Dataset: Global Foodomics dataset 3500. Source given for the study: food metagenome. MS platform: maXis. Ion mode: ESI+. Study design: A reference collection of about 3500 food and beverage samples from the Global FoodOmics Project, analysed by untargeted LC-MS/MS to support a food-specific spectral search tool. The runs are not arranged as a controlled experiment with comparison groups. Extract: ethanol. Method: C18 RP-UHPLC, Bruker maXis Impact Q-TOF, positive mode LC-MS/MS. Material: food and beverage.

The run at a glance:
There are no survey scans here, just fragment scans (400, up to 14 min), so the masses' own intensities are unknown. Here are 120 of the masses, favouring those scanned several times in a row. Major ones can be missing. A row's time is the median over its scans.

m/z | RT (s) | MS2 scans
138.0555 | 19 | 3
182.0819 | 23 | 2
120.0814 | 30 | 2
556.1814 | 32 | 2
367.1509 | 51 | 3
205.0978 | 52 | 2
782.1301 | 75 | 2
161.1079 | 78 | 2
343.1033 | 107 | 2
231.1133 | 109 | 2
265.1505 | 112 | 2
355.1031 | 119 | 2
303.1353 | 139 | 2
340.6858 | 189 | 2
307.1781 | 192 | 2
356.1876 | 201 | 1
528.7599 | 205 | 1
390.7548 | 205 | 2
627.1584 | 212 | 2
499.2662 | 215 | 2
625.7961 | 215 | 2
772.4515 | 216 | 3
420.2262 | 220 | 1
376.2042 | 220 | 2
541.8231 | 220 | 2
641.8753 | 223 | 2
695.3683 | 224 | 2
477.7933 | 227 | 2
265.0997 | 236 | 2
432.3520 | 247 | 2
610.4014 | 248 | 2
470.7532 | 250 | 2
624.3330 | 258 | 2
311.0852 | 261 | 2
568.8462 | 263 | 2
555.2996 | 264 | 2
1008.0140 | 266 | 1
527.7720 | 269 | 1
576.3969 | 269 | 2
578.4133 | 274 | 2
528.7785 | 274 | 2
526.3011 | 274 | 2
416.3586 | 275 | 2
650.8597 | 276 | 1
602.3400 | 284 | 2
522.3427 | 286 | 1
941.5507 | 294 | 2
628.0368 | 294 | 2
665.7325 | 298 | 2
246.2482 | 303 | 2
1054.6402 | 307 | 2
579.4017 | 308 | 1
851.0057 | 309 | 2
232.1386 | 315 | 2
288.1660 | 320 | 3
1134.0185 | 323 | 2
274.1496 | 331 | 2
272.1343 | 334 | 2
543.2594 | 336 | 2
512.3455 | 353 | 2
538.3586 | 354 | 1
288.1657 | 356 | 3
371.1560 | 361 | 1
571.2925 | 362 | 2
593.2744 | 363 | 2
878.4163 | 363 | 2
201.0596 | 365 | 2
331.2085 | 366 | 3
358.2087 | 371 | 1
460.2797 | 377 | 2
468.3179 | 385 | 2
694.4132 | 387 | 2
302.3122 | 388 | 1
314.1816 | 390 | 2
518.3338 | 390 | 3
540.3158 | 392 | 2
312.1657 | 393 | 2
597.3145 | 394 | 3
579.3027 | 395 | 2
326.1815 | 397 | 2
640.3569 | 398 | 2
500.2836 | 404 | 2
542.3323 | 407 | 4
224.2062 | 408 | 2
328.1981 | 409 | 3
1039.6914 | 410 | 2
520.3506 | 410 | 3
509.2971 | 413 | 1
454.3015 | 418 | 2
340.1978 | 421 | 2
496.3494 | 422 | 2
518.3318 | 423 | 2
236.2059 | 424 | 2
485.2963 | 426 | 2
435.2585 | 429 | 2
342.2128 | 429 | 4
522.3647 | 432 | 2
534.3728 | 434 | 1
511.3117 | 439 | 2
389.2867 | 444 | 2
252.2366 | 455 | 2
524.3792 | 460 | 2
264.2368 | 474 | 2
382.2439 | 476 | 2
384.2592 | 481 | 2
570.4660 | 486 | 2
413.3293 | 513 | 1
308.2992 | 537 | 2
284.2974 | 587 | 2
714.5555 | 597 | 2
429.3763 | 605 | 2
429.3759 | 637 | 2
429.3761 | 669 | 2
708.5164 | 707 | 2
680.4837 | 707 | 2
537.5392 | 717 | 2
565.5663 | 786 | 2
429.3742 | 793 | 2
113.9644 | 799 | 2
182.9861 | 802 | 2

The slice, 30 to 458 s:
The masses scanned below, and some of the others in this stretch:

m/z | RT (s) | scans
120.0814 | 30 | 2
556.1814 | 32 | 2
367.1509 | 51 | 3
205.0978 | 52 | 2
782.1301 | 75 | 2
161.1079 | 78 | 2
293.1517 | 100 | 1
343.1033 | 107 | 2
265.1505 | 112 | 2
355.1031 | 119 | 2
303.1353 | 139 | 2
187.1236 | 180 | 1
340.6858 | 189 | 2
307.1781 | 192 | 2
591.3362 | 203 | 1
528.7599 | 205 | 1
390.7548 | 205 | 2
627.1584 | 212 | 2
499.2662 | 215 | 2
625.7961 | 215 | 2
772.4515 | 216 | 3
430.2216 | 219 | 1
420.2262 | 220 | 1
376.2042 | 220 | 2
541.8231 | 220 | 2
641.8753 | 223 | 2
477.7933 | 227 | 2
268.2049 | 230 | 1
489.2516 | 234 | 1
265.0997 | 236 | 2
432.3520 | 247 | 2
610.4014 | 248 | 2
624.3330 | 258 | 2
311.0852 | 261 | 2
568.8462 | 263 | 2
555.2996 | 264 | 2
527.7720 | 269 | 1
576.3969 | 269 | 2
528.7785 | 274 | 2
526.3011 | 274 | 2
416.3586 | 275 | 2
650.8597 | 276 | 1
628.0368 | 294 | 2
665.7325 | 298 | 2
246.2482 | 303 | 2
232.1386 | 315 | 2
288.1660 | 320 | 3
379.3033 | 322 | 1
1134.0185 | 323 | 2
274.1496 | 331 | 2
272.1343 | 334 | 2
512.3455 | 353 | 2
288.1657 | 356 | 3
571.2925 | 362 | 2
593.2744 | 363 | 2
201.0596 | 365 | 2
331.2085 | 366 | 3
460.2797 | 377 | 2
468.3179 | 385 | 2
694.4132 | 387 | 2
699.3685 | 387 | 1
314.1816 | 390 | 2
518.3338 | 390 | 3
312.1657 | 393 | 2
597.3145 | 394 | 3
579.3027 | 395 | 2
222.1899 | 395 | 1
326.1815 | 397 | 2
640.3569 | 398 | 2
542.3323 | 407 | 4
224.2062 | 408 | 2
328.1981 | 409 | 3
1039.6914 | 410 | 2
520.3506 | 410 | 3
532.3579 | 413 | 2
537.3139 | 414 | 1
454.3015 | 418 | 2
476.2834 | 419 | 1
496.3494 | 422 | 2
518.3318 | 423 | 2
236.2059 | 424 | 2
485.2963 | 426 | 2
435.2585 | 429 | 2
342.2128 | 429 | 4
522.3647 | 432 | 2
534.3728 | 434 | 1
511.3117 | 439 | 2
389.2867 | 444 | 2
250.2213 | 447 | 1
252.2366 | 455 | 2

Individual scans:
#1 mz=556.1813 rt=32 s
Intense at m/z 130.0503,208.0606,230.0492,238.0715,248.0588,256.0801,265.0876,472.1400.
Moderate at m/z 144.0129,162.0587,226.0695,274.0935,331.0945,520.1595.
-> Ion C20H34N3O13S+, likely [M+H]+ of C20H33N3O13S; structure open. Class: Carboxylic acids and derivatives.
Peak assignments: 520.1595 C20H30N3O11S+ (2 H2O lost); 472.1400 C19H26N3O9S+; 274.0935 C11H16NO7+; 248.0588 C9H14NO5S+; 238.0715 C11H12NO5+; 230.0492 C9H12NO4S+; 208.0606 C10H10NO4+; 162.0587 C6H12NO2S+; 144.0129 C5H6NO2S+; 130.0503 C5H8NO3+

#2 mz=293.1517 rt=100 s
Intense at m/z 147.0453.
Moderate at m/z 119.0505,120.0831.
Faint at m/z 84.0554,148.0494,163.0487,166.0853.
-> Ion C15H21N2O4+, likely [M+H]+ of C15H20N2O4; structure open. Class: Cinnamic acids and derivatives.
Structure candidates for C15H20N2O4 [M+H]+, most likely first: 0.14 NC(CCCCNC(=O)C=Cc1ccc(O)cc1)C(=O)O (in silico); 0.86 not listed
Peak assignments: 147.0453 C9H7O2+; 119.0505 C8H7O+

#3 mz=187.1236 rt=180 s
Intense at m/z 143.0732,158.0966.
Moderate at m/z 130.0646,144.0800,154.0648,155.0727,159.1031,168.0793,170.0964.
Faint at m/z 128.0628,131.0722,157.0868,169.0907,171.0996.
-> Ion formula C12H15N2+; adduct and structure open. This ion alone may not settle the call.
Peak assignments: 170.0964 C12H12N+ (NH3 lost); 158.0966 C11H12N+ (CH3N lost); 143.0732 C10H9N+•

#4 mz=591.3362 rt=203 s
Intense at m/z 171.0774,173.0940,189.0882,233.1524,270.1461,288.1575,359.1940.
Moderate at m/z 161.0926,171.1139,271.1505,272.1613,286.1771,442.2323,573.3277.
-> Ion C25H47N6O10+, likely [M+H]+ of C25H46N6O10; structure open. Class: Carboxylic acids and derivatives.
Peak assignments: 573.3277 C25H45N6O9+ (H2O lost); 442.2323 C19H32N5O7+; 288.1575 C12H22N3O5+; 286.1771 C13H24N3O4+; 272.1613 C12H22N3O4+; 270.1461 C12H20N3O4+; 233.1524 C11H17N6+; 173.0940 C7H13N2O3+; 171.1139 C8H15N2O2+; 171.0774 C7H11N2O3+; 161.0926 C6H13N2O3+

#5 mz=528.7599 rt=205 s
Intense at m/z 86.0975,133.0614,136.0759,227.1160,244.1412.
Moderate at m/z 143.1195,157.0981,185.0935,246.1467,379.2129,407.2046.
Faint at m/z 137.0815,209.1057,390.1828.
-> By mass alone: 143.1195 C7H15N2O+, 86.0975 C5H12N+.

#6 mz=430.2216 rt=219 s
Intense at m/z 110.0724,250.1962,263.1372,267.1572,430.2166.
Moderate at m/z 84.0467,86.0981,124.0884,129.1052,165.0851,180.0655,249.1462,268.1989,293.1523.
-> Unassigned.

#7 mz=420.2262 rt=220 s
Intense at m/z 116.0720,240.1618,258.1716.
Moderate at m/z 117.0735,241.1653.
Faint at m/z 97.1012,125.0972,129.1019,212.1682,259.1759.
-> Ion C19H34NO9+, likely [M+H]+ of C19H33NO9; structure open. Class: Fatty Acyls.
Peak assignments: 258.1716 C13H24NO4+; 240.1618 C13H22NO3+; 125.0972 C8H13O+; 116.0720 C5H10NO2+; 97.1012 C7H13+

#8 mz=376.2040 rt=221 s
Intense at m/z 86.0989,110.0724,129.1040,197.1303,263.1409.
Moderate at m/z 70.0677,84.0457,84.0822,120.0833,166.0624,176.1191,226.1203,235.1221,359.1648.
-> By mass alone: 84.0457 C4H6NO+.

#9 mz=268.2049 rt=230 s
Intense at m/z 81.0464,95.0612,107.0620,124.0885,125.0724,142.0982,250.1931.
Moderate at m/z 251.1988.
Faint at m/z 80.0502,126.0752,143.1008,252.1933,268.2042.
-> Formula candidates: C12H31NO3P+, score 0.28. By mass alone: 125.0724 C6H9N2O+.

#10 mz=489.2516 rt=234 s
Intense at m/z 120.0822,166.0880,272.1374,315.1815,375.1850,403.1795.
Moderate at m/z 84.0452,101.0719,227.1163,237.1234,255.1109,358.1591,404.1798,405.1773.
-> By mass alone: 166.0880 C9H12NO2+, 120.0822 C8H10N+, 101.0719 C4H9N2O+, 84.0452 C4H6NO+.

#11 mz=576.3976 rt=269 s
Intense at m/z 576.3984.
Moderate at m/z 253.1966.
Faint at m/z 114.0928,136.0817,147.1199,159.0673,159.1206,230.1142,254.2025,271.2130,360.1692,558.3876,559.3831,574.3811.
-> Neutral losses: H2O to 558.3876. By mass alone: 114.0928 C6H12NO+.

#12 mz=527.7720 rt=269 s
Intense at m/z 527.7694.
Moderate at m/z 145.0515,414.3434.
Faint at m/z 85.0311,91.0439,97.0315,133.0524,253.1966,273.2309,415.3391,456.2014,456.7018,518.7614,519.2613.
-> Not annotated.

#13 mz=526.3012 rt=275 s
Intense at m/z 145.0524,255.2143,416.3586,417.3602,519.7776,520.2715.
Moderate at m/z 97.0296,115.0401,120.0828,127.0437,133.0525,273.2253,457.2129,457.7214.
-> By mass alone: 115.0401 C5H7O3+, 97.0296 C5H5O2+.

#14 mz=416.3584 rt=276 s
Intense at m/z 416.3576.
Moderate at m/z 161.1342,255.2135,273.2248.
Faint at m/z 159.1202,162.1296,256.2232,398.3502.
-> Neutral losses: H2O to 398.3502. By mass alone: 161.1342 C12H17+.

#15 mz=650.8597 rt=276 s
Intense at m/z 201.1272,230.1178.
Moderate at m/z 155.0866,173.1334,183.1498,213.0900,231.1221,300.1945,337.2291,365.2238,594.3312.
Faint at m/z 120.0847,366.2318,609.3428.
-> By mass alone: 173.1334 C13H17+, 155.0866 C12H11+.

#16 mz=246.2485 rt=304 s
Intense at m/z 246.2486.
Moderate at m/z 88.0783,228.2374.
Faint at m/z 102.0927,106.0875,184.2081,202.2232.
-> No confident match or formula.

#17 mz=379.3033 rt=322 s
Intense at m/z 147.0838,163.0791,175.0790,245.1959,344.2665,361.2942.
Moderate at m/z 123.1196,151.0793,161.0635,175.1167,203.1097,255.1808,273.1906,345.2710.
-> Neutral losses: H2O to 361.2942, H2O + NH3 to 344.2665.

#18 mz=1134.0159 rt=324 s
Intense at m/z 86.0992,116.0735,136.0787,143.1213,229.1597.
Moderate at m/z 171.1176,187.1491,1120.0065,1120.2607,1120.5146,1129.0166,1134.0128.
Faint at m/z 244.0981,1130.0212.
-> By mass alone: 171.1176 C13H15+.

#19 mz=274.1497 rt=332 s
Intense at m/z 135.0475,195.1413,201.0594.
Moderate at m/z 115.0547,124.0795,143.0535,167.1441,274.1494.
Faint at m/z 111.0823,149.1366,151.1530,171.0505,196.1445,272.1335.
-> By mass alone: 167.1441 C11H19O+.

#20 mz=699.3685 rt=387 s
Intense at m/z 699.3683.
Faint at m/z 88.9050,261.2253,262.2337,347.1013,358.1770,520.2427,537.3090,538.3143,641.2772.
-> Ion C37H45F2N10O2+; neutral C37H44F2N10O2, RDBE 20; structure open.
Peak assignments: 699.3683 C37H45F2N10O2+ (precursor); 358.1770 C15H20N9O2+; 261.2253 C15H30FO2+

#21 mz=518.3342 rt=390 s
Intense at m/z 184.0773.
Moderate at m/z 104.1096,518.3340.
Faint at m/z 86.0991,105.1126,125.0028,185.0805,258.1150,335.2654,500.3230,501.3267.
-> Unassigned.

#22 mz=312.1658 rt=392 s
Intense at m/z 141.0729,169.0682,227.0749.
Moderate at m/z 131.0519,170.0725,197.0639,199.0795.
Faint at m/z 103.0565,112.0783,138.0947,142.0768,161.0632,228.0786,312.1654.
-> Ion formula probably C16H26NO3S+.
Peak assignments: 312.1654 C16H26NO3S+ (precursor); 227.0749 C11H15O3S+ (C5H11N lost); 199.0795 C10H15O2S+; 197.0639 C10H13O2S+; 169.0682 C9H13OS+; 161.0632 C7H13O2S+

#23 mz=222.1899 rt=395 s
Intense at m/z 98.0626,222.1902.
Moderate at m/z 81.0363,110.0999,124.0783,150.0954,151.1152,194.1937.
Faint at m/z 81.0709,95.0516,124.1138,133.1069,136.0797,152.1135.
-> No annotation.

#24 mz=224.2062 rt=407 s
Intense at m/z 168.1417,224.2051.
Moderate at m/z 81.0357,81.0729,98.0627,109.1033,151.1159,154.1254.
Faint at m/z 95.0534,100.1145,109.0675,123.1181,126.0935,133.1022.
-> Unassigned.

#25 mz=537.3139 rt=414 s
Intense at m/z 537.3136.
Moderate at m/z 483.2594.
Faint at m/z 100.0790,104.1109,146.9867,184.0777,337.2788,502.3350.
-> [M+Na]+ of C26H46N2O8; best candidate, uncertain: Serratamolide-A, CCCCCCCC1CC(=O)NC(CO)C(=O)OC(CCCCCCC)CC(=O)NC(CO)C(=O)O1. A better scan would help confirm this.
Structure candidates for C26H46N2O8 [M+Na]+, most likely first: 0.67 Serratamolide-A, CCCCCCCC1CC(=O)NC(CO)C(=O)OC(CCCCCCC)CC(=O)NC(CO)C(=O)O1; 0.33 not listed
Peak assignments: 537.3136 C26H46N2NaO8+ (precursor); 337.2788 C24H35N+•; 184.0777 C12H10NO+

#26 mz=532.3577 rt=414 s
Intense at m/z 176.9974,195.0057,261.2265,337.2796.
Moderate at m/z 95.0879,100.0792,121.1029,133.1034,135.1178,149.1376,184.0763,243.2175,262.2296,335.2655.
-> Elutes with scan 25, and the two masses fit one molecule, C26H46N2O8, as [M+Na]+ there and [M+NH4]+ here. Without that clue: By mass alone: 135.1178 C10H15+.

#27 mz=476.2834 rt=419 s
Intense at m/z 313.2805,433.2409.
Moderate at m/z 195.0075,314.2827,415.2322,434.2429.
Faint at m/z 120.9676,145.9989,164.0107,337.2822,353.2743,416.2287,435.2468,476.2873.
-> Formula candidates: C27H42NO4S+, score 0.33.

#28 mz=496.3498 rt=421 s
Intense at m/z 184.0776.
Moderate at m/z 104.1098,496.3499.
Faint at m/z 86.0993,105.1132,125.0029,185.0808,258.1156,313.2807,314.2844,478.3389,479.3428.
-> No confident match or formula.

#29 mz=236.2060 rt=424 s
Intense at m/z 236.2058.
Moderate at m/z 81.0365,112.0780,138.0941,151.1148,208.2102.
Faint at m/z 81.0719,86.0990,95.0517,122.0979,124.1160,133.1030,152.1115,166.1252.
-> Not annotated.

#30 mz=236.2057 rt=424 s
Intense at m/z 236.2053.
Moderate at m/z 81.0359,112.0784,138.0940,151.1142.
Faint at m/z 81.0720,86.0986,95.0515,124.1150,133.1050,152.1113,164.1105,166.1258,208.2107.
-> Neutral losses: CO to 208.2107.

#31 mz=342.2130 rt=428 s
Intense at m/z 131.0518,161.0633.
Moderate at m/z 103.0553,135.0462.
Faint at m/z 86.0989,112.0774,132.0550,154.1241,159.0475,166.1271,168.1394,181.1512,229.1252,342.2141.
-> By mass alone: 103.0553 C8H7+.

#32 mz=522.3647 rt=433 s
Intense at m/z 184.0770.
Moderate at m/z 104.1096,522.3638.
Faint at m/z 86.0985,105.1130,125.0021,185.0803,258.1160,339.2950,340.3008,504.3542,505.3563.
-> Unknown.

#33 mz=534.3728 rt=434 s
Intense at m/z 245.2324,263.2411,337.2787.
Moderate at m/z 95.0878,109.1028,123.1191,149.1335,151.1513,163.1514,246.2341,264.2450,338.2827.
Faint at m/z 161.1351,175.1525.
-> By mass alone: 149.1335 C11H17+.

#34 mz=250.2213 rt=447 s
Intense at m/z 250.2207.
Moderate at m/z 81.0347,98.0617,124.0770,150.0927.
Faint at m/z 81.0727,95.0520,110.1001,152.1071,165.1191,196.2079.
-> No confident match or formula.

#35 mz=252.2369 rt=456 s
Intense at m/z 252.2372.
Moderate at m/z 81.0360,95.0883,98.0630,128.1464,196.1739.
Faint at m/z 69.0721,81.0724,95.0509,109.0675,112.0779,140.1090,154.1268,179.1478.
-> No confident match or formula.

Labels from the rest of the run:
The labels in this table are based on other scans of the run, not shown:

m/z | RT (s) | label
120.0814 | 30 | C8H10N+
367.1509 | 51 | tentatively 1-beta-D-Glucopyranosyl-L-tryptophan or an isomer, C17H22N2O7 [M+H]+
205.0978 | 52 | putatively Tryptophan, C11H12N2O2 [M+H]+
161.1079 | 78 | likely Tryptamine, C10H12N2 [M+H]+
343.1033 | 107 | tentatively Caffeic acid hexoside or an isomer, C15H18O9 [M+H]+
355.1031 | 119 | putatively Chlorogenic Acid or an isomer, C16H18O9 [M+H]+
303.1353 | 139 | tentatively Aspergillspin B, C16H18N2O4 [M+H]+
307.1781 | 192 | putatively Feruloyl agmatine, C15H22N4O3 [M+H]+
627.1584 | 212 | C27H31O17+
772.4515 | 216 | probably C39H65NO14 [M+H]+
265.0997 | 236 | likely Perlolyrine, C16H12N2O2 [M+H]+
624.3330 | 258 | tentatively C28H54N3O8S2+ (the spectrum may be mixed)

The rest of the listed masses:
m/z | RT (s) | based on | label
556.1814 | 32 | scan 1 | probably C20H33N3O13S [M+H]+
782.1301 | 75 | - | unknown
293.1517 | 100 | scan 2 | probably C15H20N2O4 [M+H]+
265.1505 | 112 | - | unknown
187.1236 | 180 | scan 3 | probably C12H15N2+
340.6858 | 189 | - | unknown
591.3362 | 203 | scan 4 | probably C25H46N6O10 [M+H]+
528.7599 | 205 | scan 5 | unknown
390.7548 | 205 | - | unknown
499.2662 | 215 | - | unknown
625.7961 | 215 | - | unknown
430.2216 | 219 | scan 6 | unknown
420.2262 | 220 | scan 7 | probably C19H33NO9 [M+H]+
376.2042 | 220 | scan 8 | unknown
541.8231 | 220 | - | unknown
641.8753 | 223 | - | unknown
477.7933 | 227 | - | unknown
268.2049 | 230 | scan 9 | unknown
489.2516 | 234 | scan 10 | unknown
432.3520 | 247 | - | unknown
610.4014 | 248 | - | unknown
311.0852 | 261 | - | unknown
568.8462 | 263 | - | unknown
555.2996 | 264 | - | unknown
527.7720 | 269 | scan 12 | unknown
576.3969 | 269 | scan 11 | unknown
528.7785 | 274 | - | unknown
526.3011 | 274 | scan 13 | unknown
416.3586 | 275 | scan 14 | unknown
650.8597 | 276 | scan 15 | unknown
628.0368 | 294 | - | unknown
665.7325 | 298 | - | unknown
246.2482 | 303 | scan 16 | unknown
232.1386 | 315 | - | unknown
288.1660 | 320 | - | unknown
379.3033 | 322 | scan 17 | unknown
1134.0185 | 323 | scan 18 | unknown
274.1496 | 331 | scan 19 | unknown
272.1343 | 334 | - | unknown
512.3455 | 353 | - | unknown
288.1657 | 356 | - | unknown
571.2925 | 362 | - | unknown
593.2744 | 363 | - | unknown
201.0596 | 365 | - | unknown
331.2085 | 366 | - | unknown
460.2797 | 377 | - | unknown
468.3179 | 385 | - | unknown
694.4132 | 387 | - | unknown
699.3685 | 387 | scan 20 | C37H45F2N10O2+
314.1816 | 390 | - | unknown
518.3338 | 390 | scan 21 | unknown
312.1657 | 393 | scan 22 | tentatively C16H26NO3S+
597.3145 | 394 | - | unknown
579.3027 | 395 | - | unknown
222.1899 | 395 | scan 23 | unknown
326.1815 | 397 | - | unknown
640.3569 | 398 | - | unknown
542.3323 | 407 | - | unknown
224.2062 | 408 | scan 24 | unknown
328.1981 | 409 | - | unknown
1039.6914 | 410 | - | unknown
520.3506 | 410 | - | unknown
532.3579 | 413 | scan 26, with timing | probably [M+NH4]+ of the molecule that gives 537.3139 (tentatively Serratamolide-A)
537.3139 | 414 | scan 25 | tentatively Serratamolide-A, C26H46N2O8 [M+Na]+
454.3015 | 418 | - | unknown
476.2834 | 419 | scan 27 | unknown
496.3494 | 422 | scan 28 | unknown
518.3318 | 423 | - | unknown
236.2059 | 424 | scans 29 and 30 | unknown
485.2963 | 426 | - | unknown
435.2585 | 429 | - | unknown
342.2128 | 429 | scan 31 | unknown
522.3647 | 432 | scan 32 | unknown
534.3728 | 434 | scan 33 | unknown
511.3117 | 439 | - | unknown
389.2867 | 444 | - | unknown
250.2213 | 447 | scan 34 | unknown
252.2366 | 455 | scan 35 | unknown

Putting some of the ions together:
- At 414 s, 2 masses probably come from one molecule, tentatively Serratamolide-A (C26H46N2O8): 537.3139 [M+Na]+ and 532.3579 [M+NH4]+.